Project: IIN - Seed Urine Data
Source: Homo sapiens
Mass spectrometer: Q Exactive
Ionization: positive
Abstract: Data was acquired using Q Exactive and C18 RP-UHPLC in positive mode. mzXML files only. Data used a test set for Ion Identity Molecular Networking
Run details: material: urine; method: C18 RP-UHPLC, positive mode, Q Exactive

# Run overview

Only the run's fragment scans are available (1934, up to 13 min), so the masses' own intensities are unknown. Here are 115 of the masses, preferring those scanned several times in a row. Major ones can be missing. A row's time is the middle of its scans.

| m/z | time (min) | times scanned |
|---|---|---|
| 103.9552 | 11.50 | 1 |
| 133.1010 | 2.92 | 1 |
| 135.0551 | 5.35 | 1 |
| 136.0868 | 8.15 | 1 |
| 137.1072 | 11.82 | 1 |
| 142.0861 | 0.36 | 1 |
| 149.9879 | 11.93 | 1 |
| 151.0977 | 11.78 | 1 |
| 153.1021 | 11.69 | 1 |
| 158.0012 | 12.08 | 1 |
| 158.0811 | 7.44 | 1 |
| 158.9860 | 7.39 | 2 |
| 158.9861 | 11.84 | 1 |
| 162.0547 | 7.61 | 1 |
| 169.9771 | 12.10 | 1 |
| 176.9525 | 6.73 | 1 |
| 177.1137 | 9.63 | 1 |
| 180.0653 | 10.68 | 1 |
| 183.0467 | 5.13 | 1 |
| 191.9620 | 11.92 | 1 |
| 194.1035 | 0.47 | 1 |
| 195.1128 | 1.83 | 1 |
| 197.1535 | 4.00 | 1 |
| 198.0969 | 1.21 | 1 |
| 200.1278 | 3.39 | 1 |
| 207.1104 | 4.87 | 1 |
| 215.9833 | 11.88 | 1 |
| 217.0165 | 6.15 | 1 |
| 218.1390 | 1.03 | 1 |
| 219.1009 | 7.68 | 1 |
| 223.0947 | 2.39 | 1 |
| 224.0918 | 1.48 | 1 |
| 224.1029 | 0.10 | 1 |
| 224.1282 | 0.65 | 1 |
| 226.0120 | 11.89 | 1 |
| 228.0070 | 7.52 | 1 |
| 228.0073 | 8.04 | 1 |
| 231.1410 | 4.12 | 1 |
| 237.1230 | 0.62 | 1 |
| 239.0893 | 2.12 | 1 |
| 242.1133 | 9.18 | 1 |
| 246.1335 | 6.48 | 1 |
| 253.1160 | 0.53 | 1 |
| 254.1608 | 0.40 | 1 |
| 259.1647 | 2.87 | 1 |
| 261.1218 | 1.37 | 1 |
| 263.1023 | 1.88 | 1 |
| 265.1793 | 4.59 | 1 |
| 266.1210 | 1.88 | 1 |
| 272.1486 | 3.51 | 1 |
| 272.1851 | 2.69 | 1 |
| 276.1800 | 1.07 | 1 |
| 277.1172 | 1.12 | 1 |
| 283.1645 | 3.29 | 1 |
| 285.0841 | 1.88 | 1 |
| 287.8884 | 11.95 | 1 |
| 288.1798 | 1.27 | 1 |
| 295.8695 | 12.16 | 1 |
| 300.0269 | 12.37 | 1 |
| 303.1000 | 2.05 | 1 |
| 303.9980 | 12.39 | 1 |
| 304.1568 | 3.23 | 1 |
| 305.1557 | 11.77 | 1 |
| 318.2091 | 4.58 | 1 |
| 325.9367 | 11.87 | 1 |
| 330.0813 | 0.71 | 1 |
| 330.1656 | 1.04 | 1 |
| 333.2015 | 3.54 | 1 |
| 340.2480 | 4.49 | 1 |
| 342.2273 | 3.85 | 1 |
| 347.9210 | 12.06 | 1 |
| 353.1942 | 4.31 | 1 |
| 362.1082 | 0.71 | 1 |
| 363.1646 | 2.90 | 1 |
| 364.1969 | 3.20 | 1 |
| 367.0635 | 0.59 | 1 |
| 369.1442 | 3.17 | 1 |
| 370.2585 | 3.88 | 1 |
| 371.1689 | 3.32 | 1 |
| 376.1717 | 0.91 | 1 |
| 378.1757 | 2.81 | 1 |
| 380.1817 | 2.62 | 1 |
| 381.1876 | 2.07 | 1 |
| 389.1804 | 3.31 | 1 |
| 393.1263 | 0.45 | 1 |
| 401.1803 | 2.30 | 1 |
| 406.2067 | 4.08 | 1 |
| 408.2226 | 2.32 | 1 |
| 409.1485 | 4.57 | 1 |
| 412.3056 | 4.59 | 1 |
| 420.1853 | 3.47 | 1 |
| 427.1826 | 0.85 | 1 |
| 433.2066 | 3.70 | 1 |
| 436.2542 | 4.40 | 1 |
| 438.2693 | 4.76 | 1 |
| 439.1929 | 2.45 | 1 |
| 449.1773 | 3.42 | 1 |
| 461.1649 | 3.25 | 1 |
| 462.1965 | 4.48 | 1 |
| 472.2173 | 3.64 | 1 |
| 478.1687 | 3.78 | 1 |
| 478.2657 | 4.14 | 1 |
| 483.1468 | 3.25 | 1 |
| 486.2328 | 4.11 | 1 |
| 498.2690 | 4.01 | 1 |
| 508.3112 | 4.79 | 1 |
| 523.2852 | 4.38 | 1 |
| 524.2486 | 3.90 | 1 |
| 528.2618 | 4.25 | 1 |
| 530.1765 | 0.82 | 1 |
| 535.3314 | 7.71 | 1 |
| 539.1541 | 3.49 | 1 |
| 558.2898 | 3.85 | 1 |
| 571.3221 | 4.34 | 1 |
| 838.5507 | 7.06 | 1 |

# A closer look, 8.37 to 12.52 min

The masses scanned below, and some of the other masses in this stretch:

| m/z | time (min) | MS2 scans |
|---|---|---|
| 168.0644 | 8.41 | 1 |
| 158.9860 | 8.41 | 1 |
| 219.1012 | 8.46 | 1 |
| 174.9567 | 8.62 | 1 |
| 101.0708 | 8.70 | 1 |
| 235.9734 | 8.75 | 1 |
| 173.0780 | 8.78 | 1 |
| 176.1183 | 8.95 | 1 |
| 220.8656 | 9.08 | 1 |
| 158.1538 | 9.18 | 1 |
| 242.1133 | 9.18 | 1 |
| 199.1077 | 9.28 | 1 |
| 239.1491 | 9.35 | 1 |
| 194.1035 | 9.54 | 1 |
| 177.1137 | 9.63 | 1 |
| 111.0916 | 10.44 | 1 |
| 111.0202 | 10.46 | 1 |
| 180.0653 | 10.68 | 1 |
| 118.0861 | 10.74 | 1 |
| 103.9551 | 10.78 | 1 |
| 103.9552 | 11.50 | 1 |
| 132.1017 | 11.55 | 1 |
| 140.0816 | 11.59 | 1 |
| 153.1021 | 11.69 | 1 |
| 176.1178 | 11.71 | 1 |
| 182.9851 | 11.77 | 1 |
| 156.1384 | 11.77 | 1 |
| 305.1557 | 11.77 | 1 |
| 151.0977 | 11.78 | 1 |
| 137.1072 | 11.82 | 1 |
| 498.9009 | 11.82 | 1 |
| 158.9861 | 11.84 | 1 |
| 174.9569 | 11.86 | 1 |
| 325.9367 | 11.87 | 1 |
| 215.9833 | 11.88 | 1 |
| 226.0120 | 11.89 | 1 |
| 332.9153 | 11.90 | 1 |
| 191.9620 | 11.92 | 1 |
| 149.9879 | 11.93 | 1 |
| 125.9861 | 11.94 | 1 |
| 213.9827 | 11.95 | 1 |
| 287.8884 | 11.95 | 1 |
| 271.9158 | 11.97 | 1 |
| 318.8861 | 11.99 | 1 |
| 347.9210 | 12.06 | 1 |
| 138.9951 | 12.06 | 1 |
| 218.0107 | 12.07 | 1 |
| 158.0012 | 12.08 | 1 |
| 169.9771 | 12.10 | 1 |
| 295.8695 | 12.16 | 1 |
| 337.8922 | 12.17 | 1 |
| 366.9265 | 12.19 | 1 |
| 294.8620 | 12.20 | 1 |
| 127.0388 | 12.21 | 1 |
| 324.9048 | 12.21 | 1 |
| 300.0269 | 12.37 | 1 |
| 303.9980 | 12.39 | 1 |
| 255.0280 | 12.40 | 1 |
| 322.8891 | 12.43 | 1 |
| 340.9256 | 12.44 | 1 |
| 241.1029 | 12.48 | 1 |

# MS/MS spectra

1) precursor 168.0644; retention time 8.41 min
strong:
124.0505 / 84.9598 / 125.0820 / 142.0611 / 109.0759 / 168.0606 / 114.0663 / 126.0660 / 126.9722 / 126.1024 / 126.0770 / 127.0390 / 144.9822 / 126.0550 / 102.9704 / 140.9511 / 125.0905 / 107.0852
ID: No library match. Formula: undetermined. Mass differences fit C2H2O to 126.0550. Small ions: 127.0390 C6H7O3+, 126.0660 C5H8N3O+, 126.0550 C6H8NO2+, 124.0505 C5H6N3O+, 114.0663 C4H8N3O+.

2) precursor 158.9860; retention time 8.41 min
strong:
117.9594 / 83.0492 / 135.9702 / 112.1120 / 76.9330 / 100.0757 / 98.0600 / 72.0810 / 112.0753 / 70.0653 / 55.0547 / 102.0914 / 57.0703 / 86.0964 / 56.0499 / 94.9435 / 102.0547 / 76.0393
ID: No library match. Formula: undetermined.

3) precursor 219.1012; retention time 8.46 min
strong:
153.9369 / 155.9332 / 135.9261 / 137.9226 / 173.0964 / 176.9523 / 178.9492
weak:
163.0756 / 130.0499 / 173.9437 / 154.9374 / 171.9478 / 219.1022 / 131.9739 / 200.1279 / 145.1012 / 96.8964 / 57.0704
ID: Tentative composition C13H15O3+. The call may need more than this one scan. Some main peaks are unassigned, so the spectrum may be mixed.

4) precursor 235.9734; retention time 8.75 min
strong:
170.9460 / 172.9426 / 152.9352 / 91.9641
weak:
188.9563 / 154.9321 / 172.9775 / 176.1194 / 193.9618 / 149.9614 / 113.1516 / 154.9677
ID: Reads as inorganic or metal-containing ion.

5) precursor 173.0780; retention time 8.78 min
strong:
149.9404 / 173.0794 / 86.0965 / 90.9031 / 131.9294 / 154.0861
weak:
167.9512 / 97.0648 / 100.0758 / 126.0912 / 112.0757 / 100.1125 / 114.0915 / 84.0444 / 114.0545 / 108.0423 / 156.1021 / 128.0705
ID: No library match. Formula: undetermined. Small ions: 128.0705 C6H10NO2+, 114.0545 C5H8NO2+, 100.0758 C5H10NO+.

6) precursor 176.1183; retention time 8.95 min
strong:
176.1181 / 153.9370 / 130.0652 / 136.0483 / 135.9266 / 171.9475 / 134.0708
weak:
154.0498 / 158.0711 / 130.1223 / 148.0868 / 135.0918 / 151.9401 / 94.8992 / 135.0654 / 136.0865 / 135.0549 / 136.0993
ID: Tentative composition C10H14N3+.

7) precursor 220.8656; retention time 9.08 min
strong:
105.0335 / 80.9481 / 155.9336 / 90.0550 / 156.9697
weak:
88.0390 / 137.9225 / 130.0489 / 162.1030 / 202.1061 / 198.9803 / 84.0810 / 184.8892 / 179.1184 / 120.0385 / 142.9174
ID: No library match. Formula: undetermined.

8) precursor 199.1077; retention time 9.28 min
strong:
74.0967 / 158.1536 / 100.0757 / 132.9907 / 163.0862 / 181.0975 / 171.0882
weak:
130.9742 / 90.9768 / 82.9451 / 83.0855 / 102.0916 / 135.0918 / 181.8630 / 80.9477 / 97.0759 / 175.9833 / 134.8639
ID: Likely formula C9H14N2O3 ([M+H]+, ion C9H15N2O3+).
Fragment ions: 181.0975 C9H13N2O2+ (H2O lost) | 163.0862 C9H11N2O+ (2 H2O lost) | 135.0918 C8H11N2+ (CH2O2 + H2O lost) | 102.0916 C5H12NO+ (C4H3NO2 lost) | 100.0757 C5H10NO+ (C4H5NO2 lost) | 97.0759 C5H9N2+ | 83.0855 C6H11+ | 74.0967 C4H12N+
Possible structures for C9H14N2O3 [M+H]+ (probability): 0.49 2-Methyl-3-(2',3',4'-trihydroxybutyl)pyrazine, Cc1nccnc1CC(O)C(O)CO | 0.51 none of these

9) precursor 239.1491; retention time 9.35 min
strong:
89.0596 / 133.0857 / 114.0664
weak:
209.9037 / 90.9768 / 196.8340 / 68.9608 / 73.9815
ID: Tentatively pentaethylene glycol, OCCOCCOCCOCCOCCO (C10H22O6, [M+H]+). A better scan would help confirm this.
Fragment ions: 133.0857 C6H13O3+ | 89.0596 C4H9O2+
Possible structures for C10H22O6 [M+H]+ (probability): 0.62 pentaethylene glycol, OCCOCCOCCOCCOCCO | 0.38 none of these

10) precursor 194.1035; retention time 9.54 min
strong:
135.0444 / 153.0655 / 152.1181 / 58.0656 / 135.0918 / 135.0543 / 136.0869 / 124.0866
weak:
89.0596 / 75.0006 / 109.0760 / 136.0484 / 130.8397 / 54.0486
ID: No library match. Formula: undetermined. Small ions: 136.0869 C7H10N3+, 135.0918 C8H11N2+, 124.0866 C6H10N3+, 109.0760 C6H9N2+, 89.0596 C4H9O2+, 58.0656 C3H8N+.

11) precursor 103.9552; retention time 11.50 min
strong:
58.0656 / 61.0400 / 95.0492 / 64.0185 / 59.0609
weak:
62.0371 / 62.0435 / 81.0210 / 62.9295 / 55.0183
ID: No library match. Formula: undetermined.

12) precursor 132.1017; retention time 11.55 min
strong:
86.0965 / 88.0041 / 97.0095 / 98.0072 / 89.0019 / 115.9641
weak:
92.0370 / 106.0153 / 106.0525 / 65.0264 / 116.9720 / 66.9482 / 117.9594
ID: Likely formula C6H13NO2 ([M+H]+, ion C6H14NO2+). Some main peaks are unassigned, so the spectrum may be mixed.

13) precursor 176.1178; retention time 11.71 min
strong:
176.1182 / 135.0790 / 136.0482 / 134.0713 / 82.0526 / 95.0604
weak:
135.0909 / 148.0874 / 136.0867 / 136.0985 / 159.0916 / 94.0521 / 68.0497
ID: Tentative composition C10H14N3+.
Fragment ions: 176.1182 C10H14N3+ (precursor) | 159.0916 C10H11N2+ (NH3 lost) | 148.0874 C8H10N3+ (C2H4 lost) | 136.0867 C7H10N3+ (C3H4 lost) | 135.0909 C8H11N2+ (C2H3N lost) | 135.0790 C7H9N3+• | 134.0713 C7H8N3+ (C3H6 lost) | 95.0604 C5H7N2+ (C5H7N lost) | 68.0497 C4H6N+

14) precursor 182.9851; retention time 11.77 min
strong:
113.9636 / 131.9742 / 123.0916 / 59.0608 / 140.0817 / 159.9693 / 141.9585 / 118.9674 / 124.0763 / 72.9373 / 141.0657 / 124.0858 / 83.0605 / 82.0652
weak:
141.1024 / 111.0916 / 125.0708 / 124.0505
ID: Reads as inorganic or metal-containing ion. A better scan would help confirm this.

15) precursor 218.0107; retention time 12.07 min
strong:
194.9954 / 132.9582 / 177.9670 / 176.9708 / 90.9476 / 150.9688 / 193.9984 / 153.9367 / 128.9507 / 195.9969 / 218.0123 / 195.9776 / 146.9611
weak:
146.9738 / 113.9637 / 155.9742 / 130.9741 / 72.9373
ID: Reads as inorganic or metal-containing ion.

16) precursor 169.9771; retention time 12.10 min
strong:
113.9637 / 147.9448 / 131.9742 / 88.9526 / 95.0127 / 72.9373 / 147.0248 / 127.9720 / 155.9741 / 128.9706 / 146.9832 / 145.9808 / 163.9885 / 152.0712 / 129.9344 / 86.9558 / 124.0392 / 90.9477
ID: Reads as inorganic or metal-containing ion.

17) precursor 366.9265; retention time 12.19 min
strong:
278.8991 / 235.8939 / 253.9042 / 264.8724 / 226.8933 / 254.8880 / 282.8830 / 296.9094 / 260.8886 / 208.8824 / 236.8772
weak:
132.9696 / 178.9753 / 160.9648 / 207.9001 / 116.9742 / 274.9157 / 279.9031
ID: Reads as inorganic or metal-containing ion.

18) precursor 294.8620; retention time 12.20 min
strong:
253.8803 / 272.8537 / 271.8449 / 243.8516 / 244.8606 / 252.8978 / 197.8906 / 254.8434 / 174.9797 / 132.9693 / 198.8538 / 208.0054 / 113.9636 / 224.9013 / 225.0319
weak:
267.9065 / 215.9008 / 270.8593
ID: Reads as inorganic or metal-containing ion.

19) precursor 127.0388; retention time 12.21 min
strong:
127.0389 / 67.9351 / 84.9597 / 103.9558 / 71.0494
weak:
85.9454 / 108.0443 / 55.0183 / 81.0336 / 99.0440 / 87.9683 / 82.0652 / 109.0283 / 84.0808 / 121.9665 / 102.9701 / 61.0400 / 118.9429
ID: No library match. Formula: undetermined. Mass differences fit H2O to 109.0283, CO to 99.0440, CH2O2 to 81.0336. Small ions: 109.0283 C6H5O2+, 99.0440 C5H7O2+, 81.0336 C5H5O+, 71.0494 C4H7O+, 55.0183 C3H3O+.

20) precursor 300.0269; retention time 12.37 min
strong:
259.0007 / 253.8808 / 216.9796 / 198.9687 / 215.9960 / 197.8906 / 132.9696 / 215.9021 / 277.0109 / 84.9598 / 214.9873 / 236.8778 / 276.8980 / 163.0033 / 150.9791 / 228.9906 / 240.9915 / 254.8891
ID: Reads as inorganic or metal-containing ion.

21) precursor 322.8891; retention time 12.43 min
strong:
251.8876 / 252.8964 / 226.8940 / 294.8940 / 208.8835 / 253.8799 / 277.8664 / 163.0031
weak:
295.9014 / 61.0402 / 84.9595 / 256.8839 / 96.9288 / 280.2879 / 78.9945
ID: Reads as inorganic or metal-containing ion.

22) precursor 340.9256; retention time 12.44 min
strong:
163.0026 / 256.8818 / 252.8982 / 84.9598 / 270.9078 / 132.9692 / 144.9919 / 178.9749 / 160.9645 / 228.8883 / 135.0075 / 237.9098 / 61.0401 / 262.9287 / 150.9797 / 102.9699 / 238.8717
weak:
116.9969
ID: Reads as inorganic or metal-containing ion.

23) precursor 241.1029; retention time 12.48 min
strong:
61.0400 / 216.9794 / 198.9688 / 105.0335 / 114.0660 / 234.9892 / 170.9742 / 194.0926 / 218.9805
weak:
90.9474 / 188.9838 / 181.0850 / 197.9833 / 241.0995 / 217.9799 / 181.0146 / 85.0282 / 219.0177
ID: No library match. Formula: undetermined. Mass differences fit C6H12O6 to 61.0400. Small ions: 114.0660 C4H8N3O+, 85.0282 C4H5O2+.

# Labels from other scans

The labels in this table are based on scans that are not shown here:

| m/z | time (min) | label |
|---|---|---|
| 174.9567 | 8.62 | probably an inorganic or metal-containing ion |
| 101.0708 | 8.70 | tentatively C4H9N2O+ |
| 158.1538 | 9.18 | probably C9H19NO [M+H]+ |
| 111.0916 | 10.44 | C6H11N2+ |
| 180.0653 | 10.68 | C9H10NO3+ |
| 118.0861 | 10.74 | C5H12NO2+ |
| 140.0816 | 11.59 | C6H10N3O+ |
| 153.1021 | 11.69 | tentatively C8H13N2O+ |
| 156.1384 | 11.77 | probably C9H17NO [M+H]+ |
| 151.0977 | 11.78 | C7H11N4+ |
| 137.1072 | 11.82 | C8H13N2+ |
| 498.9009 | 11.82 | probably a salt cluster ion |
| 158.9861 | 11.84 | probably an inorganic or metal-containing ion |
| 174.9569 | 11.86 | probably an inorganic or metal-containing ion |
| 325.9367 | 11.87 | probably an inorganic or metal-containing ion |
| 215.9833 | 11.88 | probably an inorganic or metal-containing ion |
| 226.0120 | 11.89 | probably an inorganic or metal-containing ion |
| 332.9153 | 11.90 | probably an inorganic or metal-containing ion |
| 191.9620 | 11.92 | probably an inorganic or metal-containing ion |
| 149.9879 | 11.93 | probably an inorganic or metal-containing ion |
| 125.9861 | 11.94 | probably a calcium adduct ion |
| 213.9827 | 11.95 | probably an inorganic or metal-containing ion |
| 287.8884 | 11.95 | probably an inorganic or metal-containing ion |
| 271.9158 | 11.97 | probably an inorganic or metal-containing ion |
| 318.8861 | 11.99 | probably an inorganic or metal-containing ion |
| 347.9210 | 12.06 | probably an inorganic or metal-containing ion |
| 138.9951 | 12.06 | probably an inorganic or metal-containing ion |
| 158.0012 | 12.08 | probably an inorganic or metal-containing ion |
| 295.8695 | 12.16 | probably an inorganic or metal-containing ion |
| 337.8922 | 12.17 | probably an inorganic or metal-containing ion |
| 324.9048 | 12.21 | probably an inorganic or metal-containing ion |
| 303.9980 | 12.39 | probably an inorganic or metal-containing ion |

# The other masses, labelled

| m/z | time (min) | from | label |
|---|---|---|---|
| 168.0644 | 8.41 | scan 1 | no label |
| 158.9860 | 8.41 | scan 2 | no label |
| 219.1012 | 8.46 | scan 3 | tentatively C13H15O3+ (the spectrum may be mixed) |
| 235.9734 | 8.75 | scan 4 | probably an inorganic or metal-containing ion |
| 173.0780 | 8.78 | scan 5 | no label |
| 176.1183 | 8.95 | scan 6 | tentatively C10H14N3+ |
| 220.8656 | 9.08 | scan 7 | no label |
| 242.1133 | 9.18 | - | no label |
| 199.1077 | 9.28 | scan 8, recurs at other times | probably C9H14N2O3 [M+H]+ (perhaps background, or a peak's tail) |
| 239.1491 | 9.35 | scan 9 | tentatively pentaethylene glycol, C10H22O6 [M+H]+, usually a lab contaminant |
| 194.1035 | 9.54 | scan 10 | no label |
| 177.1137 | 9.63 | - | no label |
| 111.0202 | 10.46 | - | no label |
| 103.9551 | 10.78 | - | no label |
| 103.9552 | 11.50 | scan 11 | no label |
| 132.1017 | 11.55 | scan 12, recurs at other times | probably C6H13NO2 [M+H]+ (the spectrum may be mixed) (perhaps background, or a peak's tail) |
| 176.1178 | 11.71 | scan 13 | tentatively C10H14N3+ |
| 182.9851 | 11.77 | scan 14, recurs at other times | probably an inorganic or metal-containing ion (perhaps background, or a peak's tail) |
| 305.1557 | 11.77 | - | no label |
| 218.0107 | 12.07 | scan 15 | probably an inorganic or metal-containing ion |
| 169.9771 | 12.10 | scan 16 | probably an inorganic or metal-containing ion |
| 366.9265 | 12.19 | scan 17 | probably an inorganic or metal-containing ion |
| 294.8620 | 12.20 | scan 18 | probably an inorganic or metal-containing ion |
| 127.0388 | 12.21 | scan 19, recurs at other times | no label (perhaps background, or a peak's tail) |
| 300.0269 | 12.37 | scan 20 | probably an inorganic or metal-containing ion |
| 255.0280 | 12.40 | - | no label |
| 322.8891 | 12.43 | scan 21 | probably an inorganic or metal-containing ion |
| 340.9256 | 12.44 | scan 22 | probably an inorganic or metal-containing ion |
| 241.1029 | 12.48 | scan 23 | no label |